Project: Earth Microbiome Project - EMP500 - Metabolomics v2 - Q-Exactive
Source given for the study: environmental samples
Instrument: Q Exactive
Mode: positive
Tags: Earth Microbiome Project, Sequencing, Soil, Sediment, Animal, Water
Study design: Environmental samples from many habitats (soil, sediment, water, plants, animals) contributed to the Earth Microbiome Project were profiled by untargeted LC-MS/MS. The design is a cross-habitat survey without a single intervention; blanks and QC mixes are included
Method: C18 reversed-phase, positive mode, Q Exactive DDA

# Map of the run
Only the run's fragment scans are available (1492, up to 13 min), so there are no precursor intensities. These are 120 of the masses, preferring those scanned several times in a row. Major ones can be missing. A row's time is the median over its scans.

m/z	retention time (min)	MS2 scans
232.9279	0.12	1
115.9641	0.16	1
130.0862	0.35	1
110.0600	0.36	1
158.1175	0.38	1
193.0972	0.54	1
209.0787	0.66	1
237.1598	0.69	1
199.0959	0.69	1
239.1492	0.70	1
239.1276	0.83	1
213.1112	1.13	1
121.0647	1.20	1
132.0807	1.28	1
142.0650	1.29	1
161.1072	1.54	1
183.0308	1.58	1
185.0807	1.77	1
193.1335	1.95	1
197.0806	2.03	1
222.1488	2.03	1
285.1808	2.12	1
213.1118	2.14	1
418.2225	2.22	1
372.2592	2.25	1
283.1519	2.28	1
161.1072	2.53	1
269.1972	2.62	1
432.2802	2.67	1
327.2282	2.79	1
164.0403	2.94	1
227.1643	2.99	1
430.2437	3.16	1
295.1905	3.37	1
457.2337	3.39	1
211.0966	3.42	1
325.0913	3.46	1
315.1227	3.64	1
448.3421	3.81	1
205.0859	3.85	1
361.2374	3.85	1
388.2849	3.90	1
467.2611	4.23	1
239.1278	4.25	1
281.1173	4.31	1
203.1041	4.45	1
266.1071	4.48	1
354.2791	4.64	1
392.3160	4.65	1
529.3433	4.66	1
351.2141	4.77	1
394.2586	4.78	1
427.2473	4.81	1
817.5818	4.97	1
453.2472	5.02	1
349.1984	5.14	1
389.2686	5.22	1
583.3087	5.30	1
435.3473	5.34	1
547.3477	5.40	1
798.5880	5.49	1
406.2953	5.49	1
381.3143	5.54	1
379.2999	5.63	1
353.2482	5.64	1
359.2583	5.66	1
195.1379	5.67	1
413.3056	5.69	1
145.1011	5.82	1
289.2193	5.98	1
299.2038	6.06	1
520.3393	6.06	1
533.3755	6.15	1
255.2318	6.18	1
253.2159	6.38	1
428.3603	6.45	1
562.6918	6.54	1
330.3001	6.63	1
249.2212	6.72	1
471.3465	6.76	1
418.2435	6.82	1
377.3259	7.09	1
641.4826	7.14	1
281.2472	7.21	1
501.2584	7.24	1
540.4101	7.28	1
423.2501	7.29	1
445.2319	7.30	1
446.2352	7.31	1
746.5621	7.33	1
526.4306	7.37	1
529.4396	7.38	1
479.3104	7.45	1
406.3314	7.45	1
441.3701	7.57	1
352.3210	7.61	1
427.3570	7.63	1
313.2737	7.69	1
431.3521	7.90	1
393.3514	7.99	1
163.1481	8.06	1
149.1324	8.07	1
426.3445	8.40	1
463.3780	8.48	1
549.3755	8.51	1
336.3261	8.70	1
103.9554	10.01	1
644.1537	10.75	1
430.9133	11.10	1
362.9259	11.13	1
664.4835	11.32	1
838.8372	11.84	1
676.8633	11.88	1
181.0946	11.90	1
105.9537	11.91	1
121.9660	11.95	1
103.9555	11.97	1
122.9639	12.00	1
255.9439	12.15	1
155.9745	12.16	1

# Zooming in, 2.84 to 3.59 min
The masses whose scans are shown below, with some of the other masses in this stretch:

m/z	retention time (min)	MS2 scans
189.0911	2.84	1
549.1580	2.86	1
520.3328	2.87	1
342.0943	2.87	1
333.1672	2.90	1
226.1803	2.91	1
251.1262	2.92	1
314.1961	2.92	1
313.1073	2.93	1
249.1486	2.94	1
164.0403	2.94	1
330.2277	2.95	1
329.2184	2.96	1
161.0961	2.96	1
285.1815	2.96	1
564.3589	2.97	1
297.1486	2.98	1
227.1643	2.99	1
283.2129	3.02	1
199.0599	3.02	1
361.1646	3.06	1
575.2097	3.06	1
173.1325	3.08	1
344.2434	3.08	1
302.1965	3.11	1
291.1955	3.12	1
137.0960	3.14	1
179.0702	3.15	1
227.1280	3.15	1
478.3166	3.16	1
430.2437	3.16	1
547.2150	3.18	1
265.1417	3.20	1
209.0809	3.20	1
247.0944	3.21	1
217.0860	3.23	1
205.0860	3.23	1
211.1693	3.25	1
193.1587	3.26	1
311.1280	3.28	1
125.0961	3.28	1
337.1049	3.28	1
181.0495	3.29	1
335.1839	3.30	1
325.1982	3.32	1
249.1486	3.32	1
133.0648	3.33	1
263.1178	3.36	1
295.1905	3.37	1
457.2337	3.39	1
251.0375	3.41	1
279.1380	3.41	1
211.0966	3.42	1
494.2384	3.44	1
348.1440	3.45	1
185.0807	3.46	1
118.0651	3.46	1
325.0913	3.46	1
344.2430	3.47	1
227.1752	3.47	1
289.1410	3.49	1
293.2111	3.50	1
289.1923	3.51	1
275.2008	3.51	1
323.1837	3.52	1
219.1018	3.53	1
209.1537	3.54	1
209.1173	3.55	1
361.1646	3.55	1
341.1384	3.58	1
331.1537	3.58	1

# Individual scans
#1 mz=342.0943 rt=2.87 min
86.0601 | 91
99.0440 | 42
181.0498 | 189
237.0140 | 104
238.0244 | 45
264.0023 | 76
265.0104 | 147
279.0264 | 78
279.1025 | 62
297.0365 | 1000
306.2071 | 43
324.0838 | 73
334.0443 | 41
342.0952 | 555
Ion formula probably C16H17NNaO6+. Another ion of the same compound would help confirm this. Confidence 0.76.
Peaks: m/z 86.0601 C4H8NO+ | m/z 99.0440 C5H7O2+ | m/z 181.0498 C9H9O4+ | m/z 297.0365 C14H10NaO6+ (C2H7N lost) | m/z 324.0838 C16H15NNaO5+ (H2O lost) | m/z 342.0952 C16H17NNaO6+ (precursor)

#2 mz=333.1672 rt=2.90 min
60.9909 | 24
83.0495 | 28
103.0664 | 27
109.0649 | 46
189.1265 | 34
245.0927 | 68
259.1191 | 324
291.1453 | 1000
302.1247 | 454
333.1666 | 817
Ion formula probably C15H21N6O3+. A better scan would help confirm this. Confidence 0.69.
Peaks: m/z 109.0649 C7H9O+ | m/z 245.0927 C13H13N2O3+ (C2H8N4 lost) | m/z 259.1191 C13H15N4O2+ (C2H6N2O lost) | m/z 291.1453 C14H19N4O3+ (CH2N2 lost) | m/z 302.1247 C14H16N5O3+ (CH5N lost) | m/z 333.1666 C15H21N6O3+ (precursor)

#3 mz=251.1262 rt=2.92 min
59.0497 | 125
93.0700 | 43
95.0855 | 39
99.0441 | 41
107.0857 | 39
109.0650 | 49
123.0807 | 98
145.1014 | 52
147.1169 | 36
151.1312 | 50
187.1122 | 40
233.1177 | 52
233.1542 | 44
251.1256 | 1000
Ion formula probably C12H20NaO4+. Another ion of the same compound would help confirm this. Confidence 0.80.
Peaks: m/z 59.0497 C3H7O+ | m/z 93.0700 C7H9+ | m/z 95.0855 C7H11+ | m/z 99.0441 C5H7O2+ | m/z 107.0857 C8H11+ | m/z 109.0650 C7H9O+ | m/z 123.0807 C8H11O+ | m/z 251.1256 C12H20NaO4+ (precursor)

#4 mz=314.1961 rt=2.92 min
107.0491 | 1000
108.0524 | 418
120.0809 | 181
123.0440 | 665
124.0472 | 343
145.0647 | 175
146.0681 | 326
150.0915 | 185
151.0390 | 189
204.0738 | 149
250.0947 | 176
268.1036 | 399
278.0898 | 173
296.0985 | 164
Ion formula probably C16H28NO5+. Confidence 0.57.
Peaks: m/z 107.0491 C7H7O+ | m/z 120.0809 C8H10N+ | m/z 123.0440 C7H7O2+ | m/z 145.0647 C10H9O+ | m/z 150.0915 C9H12NO+ | m/z 151.0390 C8H7O3+

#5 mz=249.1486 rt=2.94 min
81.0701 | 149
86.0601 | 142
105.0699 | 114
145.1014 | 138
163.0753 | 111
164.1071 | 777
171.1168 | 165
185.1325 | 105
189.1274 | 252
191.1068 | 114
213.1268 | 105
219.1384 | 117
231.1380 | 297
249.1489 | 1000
Ion formula C15H21O3+; adduct and structure open. Confidence 1.00.
Peaks: m/z 81.0701 C6H9+ | m/z 105.0699 C8H9+ | m/z 163.0753 C10H11O2+ (C5H10O lost) | m/z 171.1168 C13H15+ (C2H6O3 lost) | m/z 185.1325 C14H17+ (CH2O2 + H2O lost) | m/z 189.1274 C13H17O+ (C2H4O2 lost) | m/z 191.1068 C12H15O2+ (C3H6O lost) | m/z 213.1268 C15H17O+ (2 H2O lost) | m/z 219.1384 C14H19O2+ (CH2O lost) | m/z 231.1380 C15H19O2+ (H2O lost) | m/z 249.1489 C15H21O3+ (precursor)

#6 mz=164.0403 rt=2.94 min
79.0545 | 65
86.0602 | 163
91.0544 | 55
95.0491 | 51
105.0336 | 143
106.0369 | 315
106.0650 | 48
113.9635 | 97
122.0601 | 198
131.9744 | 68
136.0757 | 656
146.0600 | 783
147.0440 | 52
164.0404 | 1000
Fragments with one fitting formula: 91.0544 C7H7+.

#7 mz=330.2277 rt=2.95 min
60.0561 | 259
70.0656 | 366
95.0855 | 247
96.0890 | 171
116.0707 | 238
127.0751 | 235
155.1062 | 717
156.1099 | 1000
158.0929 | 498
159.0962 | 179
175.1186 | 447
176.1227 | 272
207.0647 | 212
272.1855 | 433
Fragments with one fitting formula: 155.1062 C9H15O2+, 127.0751 C7H11O2+, 116.0707 C5H10NO2+, 95.0855 C7H11+, 70.0656 C4H8N+.

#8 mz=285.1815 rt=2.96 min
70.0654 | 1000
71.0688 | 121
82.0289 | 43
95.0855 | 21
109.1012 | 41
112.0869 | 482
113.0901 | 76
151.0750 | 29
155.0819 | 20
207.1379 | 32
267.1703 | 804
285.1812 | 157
Ion formula probably C14H25N2O4+. A better scan would help confirm this. Confidence 0.88.
Peaks: m/z 70.0654 C4H8N+ | m/z 82.0289 C4H4NO+ | m/z 109.1012 C8H13+ | m/z 267.1703 C14H23N2O3+ (H2O lost) | m/z 285.1812 C14H25N2O4+ (precursor)

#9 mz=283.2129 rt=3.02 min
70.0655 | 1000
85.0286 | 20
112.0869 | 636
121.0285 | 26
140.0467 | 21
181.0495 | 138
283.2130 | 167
Candidate ion formulas, none certain: C14H27N4O2+, score 0.70. The first would be C14H26N4O2 as [M+H]+. Assuming C14H27N4O2+: peaks explained: 112.0869 C5H10N3+, 70.0655 C4H8N+.

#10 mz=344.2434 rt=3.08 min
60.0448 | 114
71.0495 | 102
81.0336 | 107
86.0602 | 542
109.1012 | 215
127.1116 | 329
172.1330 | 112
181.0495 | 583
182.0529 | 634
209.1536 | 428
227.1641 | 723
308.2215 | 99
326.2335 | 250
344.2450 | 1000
Ion formula probably C18H34NO5+. Confidence 0.77.
Peaks: m/z 60.0448 C2H6NO+ | m/z 71.0495 C4H7O+ | m/z 81.0336 C5H5O+ | m/z 86.0602 C4H8NO+ | m/z 109.1012 C8H13+ | m/z 127.1116 C8H15O+ | m/z 172.1330 C9H18NO2+ | m/z 181.0495 C9H9O4+ | m/z 209.1536 C13H21O2+ | m/z 227.1641 C13H23O3+ | m/z 308.2215 C18H30NO3+ (2 H2O lost) | m/z 326.2335 C18H32NO4+ (H2O lost) | m/z 344.2450 C18H34NO5+ (precursor)

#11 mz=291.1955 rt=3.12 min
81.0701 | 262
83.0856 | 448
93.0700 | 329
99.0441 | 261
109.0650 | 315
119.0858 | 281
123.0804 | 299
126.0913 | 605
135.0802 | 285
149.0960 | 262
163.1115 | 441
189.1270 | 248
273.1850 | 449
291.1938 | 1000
Ion formula C18H27O3+; adduct and structure open. Confidence 0.99.
Peaks: m/z 81.0701 C6H9+ | m/z 83.0856 C6H11+ | m/z 93.0700 C7H9+ | m/z 99.0441 C5H7O2+ | m/z 109.0650 C7H9O+ | m/z 119.0858 C9H11+ | m/z 123.0804 C8H11O+ | m/z 135.0802 C9H11O+ | m/z 149.0960 C10H13O+ | m/z 163.1115 C11H15O+ | m/z 189.1270 C13H17O+ | m/z 273.1850 C18H25O2+ (H2O lost) | m/z 291.1938 C18H27O3+ (precursor)

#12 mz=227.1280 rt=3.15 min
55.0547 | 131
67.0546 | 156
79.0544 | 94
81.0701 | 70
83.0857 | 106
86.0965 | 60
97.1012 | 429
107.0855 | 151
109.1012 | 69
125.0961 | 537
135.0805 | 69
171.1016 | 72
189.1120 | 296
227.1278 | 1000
Losses from the precursor: C6H10O4 to 81.0701. Fragments with one fitting formula: 171.1016 C9H15O3+, 135.0805 C9H11O+, 125.0961 C8H13O+, 109.1012 C8H13+, 107.0855 C8H11+, 97.1012 C7H13+, 86.0965 C5H12N+, 83.0857 C6H11+, 81.0701 C6H9+, 79.0544 C6H7+, 67.0546 C5H7+, 55.0547 C4H7+.

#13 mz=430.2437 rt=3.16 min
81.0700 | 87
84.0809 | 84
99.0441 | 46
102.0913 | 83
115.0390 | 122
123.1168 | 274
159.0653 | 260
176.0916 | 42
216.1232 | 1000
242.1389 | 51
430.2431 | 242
Likely COC(=O)CCC(=O)OCCN1C(C)(C)CC(OC(=O)CCC(=O)OC)CC1(C)C (C21H35NO8, [M+H]+). Confidence 0.78. Likely class: Carboxylic acids and derivatives.
Chance of each structure for C21H35NO8 [M+H]+: COC(=O)CCC(=O)OCCN1C(C)(C)CC(OC(=O)CCC(=O)OC)CC1(C)C 0.78 | none of these 0.22
Peaks: m/z 81.0700 C6H9+ | m/z 84.0809 C5H10N+ tetrahydropyridinium (piperidine type) | m/z 99.0441 C5H7O2+ | m/z 102.0913 C5H12NO+ | m/z 115.0390 C5H7O3+ | m/z 123.1168 C9H15+ | m/z 159.0653 C7H11O4+ | m/z 176.0916 C7H14NO4+ | m/z 216.1232 C10H18NO4+ | m/z 242.1389 C12H20NO4+ | m/z 430.2431 C21H36NO8+ (precursor)

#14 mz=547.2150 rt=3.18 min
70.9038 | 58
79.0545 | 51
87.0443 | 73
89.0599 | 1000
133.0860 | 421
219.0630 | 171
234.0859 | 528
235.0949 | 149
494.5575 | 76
Ion formula probably C26H36NaO11+. A better scan would help confirm this. Confidence 0.87.
Peaks: m/z 79.0545 C6H7+ | m/z 87.0443 C4H7O2+ | m/z 89.0599 C4H9O2+ | m/z 219.0630 C10H12NaO4+ | m/z 234.0859 C11H15NaO4+• | m/z 235.0949 C11H16NaO4+

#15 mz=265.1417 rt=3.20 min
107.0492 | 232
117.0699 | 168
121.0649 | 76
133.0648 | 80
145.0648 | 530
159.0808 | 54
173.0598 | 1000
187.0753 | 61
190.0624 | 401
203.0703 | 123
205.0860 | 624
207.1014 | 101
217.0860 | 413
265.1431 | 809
Fragments with one fitting formula: 121.0649 C8H9O+, 117.0699 C9H9+, 107.0492 C7H7O+.

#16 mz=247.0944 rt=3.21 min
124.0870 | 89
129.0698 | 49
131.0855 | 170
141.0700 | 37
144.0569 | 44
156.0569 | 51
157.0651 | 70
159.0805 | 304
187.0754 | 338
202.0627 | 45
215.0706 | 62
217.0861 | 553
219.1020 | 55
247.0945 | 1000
Ion C12H16NaO4+, likely [M+Na]+ of C12H16O4; structure open. Another ion of the same compound would help confirm this. Confidence 0.76.
Peaks: m/z 129.0698 C10H9+ | m/z 131.0855 C10H11+ | m/z 141.0700 C11H9+ | m/z 157.0651 C11H9O+ | m/z 159.0805 C11H11O+ | m/z 187.0754 C12H11O2+ | m/z 247.0945 C12H16NaO4+ (precursor)

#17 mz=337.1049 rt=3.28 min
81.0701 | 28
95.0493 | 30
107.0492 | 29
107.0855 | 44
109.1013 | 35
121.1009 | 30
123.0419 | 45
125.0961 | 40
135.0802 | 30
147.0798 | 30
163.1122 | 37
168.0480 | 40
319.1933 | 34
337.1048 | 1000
Ion formula probably C18H18NaO5+. A better scan would help confirm this. Confidence 0.70.
Peaks: m/z 81.0701 C6H9+ | m/z 95.0493 C6H7O+ | m/z 107.0492 C7H7O+ | m/z 107.0855 C8H11+ | m/z 109.1013 C8H13+ | m/z 123.0419 C5H8NaO2+ | m/z 125.0961 C8H13O+ | m/z 135.0802 C9H11O+ | m/z 147.0798 C10H11O+ | m/z 163.1122 C11H15O+ | m/z 337.1048 C18H18NaO5+ (precursor)

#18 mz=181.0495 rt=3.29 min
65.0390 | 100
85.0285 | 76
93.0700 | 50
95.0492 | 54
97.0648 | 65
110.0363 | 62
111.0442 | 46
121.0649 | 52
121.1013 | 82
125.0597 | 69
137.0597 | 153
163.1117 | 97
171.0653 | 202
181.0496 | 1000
Tentatively Syringic acid, COc1cc(C(=O)O)cc(OC)c1O (C9H10O5, [M+H-H2O]+). Confidence 0.55.
Chance of each structure for C9H10O5 [M+H-H2O]+: Syringic acid, COc1cc(C(=O)O)cc(OC)c1O 0.55 | 3-Hydroxy-4,5-dimethoxybenzoic acid, COc1cc(C(=O)O)cc(O)c1OC 0.05 | none of these 0.40
Peaks: m/z 65.0390 C5H5+ | m/z 85.0285 C4H5O2+ (C5H4O2 lost) | m/z 93.0700 C7H9+ (C2O4 lost) | m/z 95.0492 C6H7O+ (C3H2O3 lost) | m/z 97.0648 C6H9O+ (C3O3 lost) | m/z 110.0363 C6H6O2+• | m/z 111.0442 C6H7O2+ (C3H2O2 lost) | m/z 125.0597 C7H9O2+ (C2O2 lost) | m/z 137.0597 C8H9O2+ (CO2 lost) | m/z 181.0496 C9H9O4+ (precursor)

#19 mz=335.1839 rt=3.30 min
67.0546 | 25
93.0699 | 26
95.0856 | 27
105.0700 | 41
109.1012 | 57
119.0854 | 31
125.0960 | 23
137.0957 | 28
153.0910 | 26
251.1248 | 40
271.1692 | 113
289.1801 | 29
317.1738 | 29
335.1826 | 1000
Losses from the precursor: H2O to 317.1738. Fragments with one fitting formula: 153.0910 C9H13O2+, 137.0957 C9H13O+, 125.0960 C8H13O+, 119.0854 C9H11+, 109.1012 C8H13+, 105.0700 C8H9+, 95.0856 C7H11+, 93.0699 C7H9+, 67.0546 C5H7+. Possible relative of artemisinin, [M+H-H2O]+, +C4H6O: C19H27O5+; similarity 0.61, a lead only.

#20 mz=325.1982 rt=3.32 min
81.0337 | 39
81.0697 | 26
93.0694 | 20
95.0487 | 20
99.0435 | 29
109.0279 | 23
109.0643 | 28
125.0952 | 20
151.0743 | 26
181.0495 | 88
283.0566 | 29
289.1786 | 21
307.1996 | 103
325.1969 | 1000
Ion formula probably C16H30NaO5+. Another ion of the same compound would help confirm this. Confidence 0.76.
Peaks: m/z 81.0337 C5H5O+ | m/z 81.0697 C6H9+ | m/z 93.0694 C7H9+ | m/z 95.0487 C6H7O+ | m/z 99.0435 C5H7O2+ | m/z 109.0279 C6H5O2+ | m/z 109.0643 C7H9O+ | m/z 125.0952 C8H13O+ | m/z 325.1969 C16H30NaO5+ (precursor)

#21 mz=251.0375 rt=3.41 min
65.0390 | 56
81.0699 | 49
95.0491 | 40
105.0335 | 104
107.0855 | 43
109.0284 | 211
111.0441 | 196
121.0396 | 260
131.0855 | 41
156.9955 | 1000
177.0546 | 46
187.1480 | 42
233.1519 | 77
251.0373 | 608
Likely Bisphenol S, O=S(=O)(c1ccc(O)cc1)c1ccc(O)cc1 or a close isomer (C12H10O4S, [M+H]+). Confidence 0.78. Likely class: Benzene and substituted derivatives.
Chance of each structure for C12H10O4S [M+H]+: Bisphenol S, O=S(=O)(c1ccc(O)cc1)c1ccc(O)cc1 0.49 | none of these 0.51
Peaks: m/z 65.0390 C5H5+ | m/z 95.0491 C6H7O+ | m/z 105.0335 C7H5O+ | m/z 109.0284 C6H5O2+ | m/z 111.0441 C6H7O2+ | m/z 131.0855 C10H11+ | m/z 156.9955 C6H5O3S+ (C6H6O lost) | m/z 177.0546 C10H9O3+ (C2H2OS lost) | m/z 251.0373 C12H11O4S+ (precursor)

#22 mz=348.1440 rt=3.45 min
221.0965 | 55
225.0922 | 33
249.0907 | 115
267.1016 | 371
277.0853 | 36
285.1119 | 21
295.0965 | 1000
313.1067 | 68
Ion formula C18H22NO6+; adduct and structure open. Confidence 0.99.
Peaks: m/z 221.0965 C16H13O+ | m/z 249.0907 C17H13O2+ | m/z 267.1016 C17H15O3+ | m/z 295.0965 C18H15O4+ (2 H2O + NH3 lost) | m/z 313.1067 C18H17O5+ (H2O + NH3 lost)

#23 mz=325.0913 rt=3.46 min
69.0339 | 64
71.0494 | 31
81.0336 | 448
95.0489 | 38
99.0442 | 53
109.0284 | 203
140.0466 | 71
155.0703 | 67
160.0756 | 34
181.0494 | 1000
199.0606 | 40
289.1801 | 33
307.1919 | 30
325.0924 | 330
Ion formula C15H17O8+; adduct and structure open. Confidence 0.97.
Chance of each structure for C15H20O10 [M+H-2H2O]+: COc1cc(C(=O)OCC2OC(O)C(O)C(O)C2O)cc(OC)c1O 0.16 | none of these 0.84
Peaks: m/z 69.0339 C4H5O+ | m/z 81.0336 C5H5O+ | m/z 99.0442 C5H7O2+ | m/z 109.0284 C6H5O2+ | m/z 155.0703 C8H11O3+ | m/z 181.0494 C9H9O4+ | m/z 199.0606 C9H11O5+ | m/z 325.0924 C15H17O8+ (precursor)

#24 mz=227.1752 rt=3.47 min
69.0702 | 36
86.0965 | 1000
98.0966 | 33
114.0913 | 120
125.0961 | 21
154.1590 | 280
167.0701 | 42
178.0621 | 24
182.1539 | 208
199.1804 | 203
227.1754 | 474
Ion formula C12H23N2O2+; adduct and structure open. Confidence 1.00. Likely class: Carboxylic acids and derivatives.
Peaks: m/z 86.0965 C5H12N+ | m/z 114.0913 C6H12NO+ | m/z 154.1590 C10H20N+ (C2H3NO2 lost) | m/z 182.1539 C11H20NO+ (CH3NO lost) | m/z 199.1804 C11H23N2O+ (CO lost) | m/z 227.1754 C12H23N2O2+ (precursor)

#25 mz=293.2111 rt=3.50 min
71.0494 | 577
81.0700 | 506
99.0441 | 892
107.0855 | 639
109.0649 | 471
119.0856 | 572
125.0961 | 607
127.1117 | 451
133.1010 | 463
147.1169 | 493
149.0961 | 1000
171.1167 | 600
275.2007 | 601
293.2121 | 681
Ion formula C18H29O3+; adduct and structure open. Confidence 1.00.
Peaks: m/z 71.0494 C4H7O+ | m/z 81.0700 C6H9+ | m/z 99.0441 C5H7O2+ | m/z 107.0855 C8H11+ | m/z 109.0649 C7H9O+ | m/z 119.0856 C9H11+ | m/z 125.0961 C8H13O+ | m/z 127.1117 C8H15O+ | m/z 149.0961 C10H13O+ | m/z 275.2007 C18H27O2+ (H2O lost) | m/z 293.2121 C18H29O3+ (precursor)

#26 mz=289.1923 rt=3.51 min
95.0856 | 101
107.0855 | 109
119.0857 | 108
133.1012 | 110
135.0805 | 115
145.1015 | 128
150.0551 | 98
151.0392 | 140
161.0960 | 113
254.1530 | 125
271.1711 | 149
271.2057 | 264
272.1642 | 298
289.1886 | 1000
Fragments with one fitting formula: 135.0805 C9H11O+, 119.0857 C9H11+, 107.0855 C8H11+, 95.0856 C7H11+.

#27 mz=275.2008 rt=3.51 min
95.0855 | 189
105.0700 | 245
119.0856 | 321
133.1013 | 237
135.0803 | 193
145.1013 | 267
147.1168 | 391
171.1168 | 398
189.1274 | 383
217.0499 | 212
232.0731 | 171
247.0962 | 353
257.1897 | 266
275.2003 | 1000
Ion formula C18H27O2+; adduct and structure open. Confidence 1.00.
Peaks: m/z 95.0855 C7H11+ | m/z 105.0700 C8H9+ | m/z 119.0856 C9H11+ | m/z 135.0803 C9H11O+ | m/z 171.1168 C13H15+ | m/z 189.1274 C13H17O+ (C5H10O lost) | m/z 257.1897 C18H25O+ (H2O lost) | m/z 275.2003 C18H27O2+ (precursor)

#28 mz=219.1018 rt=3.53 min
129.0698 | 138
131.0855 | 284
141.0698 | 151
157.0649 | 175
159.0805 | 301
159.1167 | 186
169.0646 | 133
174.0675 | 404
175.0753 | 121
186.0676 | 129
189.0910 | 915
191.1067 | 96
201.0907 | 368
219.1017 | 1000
Ion formula C13H15O3+; adduct and structure open. Confidence 1.00.
Peaks: m/z 129.0698 C10H9+ (C3H6O3 lost) | m/z 131.0855 C10H11+ (C3H4O3 lost) | m/z 141.0698 C11H9+ (C2H6O3 lost) | m/z 157.0649 C11H9O+ (C2H6O2 lost) | m/z 159.0805 C11H11O+ (C2H4O2 lost) | m/z 169.0646 C12H9O+ | m/z 174.0675 C11H10O2+• | m/z 175.0753 C11H11O2+ (C2H4O lost) | m/z 186.0676 C12H10O2+• | m/z 189.0910 C12H13O2+ (CH2O lost) | m/z 191.1067 C12H15O2+ (CO lost) | m/z 201.0907 C13H13O2+ (H2O lost) | m/z 219.1017 C13H15O3+ (precursor)

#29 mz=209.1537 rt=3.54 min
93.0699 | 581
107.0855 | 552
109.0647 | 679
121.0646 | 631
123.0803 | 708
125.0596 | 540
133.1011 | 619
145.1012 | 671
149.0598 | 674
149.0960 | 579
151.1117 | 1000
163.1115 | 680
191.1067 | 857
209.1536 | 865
Ion formula C13H21O2+; adduct and structure open. Confidence 1.00.
Peaks: m/z 93.0699 C7H9+ | m/z 107.0855 C8H11+ | m/z 109.0647 C7H9O+ | m/z 121.0646 C8H9O+ (C5H12O lost) | m/z 123.0803 C8H11O+ (C5H10O lost) | m/z 125.0596 C7H9O2+ (C6H12 lost) | m/z 149.0960 C10H13O+ (C3H8O lost) | m/z 151.1117 C10H15O+ (C3H6O lost) | m/z 163.1115 C11H15O+ (C2H6O lost) | m/z 209.1536 C13H21O2+ (precursor)

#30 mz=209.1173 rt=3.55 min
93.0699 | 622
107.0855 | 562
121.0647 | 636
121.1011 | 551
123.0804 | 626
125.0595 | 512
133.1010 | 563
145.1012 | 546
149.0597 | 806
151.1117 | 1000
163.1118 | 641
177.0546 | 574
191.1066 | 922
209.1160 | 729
Ion C12H17O3+, likely [M+H]+ of C12H16O3; structure open. Confidence 0.73.
Peaks: m/z 93.0699 C7H9+ | m/z 107.0855 C8H11+ | m/z 121.0647 C8H9O+ (C4H8O2 lost) | m/z 123.0804 C8H11O+ (C4H6O2 lost) | m/z 125.0595 C7H9O2+ (C5H8O lost) | m/z 149.0597 C9H9O2+ (C3H8O lost) | m/z 151.1117 C10H15O+ (C2H2O2 lost) | m/z 163.1118 C11H15O+ (CH2O2 lost) | m/z 191.1066 C12H15O2+ (H2O lost) | m/z 209.1160 C12H17O3+ (precursor)

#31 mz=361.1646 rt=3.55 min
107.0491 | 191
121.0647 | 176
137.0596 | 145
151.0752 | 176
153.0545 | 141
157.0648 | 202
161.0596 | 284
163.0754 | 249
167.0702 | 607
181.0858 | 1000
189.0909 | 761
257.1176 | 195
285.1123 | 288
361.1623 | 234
Ion formula C20H25O6+; adduct and structure open. Confidence 1.00.
Peaks: m/z 107.0491 C7H7O+ | m/z 121.0647 C8H9O+ | m/z 137.0596 C8H9O2+ | m/z 151.0752 C9H11O2+ | m/z 153.0545 C8H9O3+ | m/z 157.0648 C11H9O+ | m/z 161.0596 C10H9O2+ | m/z 163.0754 C10H11O2+ | m/z 167.0702 C9H11O3+ | m/z 181.0858 C10H13O3+ | m/z 189.0909 C12H13O2+ | m/z 257.1176 C16H17O3+ | m/z 285.1123 C17H17O4+ (C3H8O2 lost) | m/z 361.1623 C20H25O6+ (precursor)

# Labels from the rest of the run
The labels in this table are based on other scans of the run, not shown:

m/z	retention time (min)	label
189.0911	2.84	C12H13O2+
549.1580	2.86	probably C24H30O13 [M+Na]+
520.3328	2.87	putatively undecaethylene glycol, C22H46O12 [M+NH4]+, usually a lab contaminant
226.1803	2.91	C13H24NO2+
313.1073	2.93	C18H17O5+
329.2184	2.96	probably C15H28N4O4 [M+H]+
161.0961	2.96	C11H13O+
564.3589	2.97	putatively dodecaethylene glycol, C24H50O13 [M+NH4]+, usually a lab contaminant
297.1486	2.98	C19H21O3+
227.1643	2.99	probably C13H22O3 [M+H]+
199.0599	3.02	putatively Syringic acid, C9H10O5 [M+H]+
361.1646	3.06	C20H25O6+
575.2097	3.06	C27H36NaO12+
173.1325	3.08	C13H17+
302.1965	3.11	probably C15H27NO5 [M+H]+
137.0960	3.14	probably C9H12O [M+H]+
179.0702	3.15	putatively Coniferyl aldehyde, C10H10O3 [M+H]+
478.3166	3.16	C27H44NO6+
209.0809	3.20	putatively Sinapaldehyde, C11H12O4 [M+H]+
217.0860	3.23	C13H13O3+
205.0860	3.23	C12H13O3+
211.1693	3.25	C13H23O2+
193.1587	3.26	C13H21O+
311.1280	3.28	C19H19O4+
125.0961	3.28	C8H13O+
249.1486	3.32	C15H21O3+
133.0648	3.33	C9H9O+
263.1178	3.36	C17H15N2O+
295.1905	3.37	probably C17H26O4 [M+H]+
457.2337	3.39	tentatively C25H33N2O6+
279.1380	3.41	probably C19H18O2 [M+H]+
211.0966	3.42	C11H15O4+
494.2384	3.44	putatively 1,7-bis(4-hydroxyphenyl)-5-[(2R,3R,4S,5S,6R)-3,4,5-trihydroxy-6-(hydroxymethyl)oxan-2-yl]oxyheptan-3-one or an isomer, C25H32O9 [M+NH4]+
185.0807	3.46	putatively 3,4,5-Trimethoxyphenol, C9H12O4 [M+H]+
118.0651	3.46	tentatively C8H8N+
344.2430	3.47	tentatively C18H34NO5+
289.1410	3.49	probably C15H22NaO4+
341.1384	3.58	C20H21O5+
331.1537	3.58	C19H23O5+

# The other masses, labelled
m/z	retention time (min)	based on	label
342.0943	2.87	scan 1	tentatively C16H17NNaO6+
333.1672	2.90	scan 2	tentatively C15H21N6O3+
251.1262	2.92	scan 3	tentatively C12H20NaO4+
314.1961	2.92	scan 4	tentatively C16H28NO5+
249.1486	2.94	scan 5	C15H21O3+
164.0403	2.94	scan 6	no label
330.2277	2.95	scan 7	no label
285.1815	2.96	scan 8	tentatively C14H25N2O4+
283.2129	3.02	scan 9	no label
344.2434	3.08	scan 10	tentatively C18H34NO5+
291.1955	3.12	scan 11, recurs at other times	C18H27O3+ (perhaps background, or a peak's tail)
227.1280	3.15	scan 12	no label
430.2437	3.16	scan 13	likely COC(=O)CCC(=O)OCCN1C(C)(C)CC(OC(=O)CCC(=O)OC)CC1(C)C, C21H35NO8 [M+H]+, usually a lab contaminant
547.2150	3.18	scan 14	tentatively C26H36NaO11+
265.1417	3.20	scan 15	no label
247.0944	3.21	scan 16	probably C12H16O4 [M+Na]+
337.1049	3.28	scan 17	tentatively C18H18NaO5+
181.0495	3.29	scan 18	tentatively Syringic acid, C9H10O5 [M+H-H2O]+
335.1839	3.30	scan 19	no label
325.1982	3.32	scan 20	tentatively C16H30NaO5+
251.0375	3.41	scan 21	likely Bisphenol S or an isomer, C12H10O4S [M+H]+, usually a lab contaminant
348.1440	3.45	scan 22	C18H22NO6+
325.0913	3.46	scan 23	C15H17O8+
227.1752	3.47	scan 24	C12H23N2O2+
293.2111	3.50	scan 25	C18H29O3+
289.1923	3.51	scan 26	no label
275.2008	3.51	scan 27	C18H27O2+
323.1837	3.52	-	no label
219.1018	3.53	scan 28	C13H15O3+
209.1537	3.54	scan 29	C13H21O2+
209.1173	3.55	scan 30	probably C12H16O3 [M+H]+
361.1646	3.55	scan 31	C20H25O6+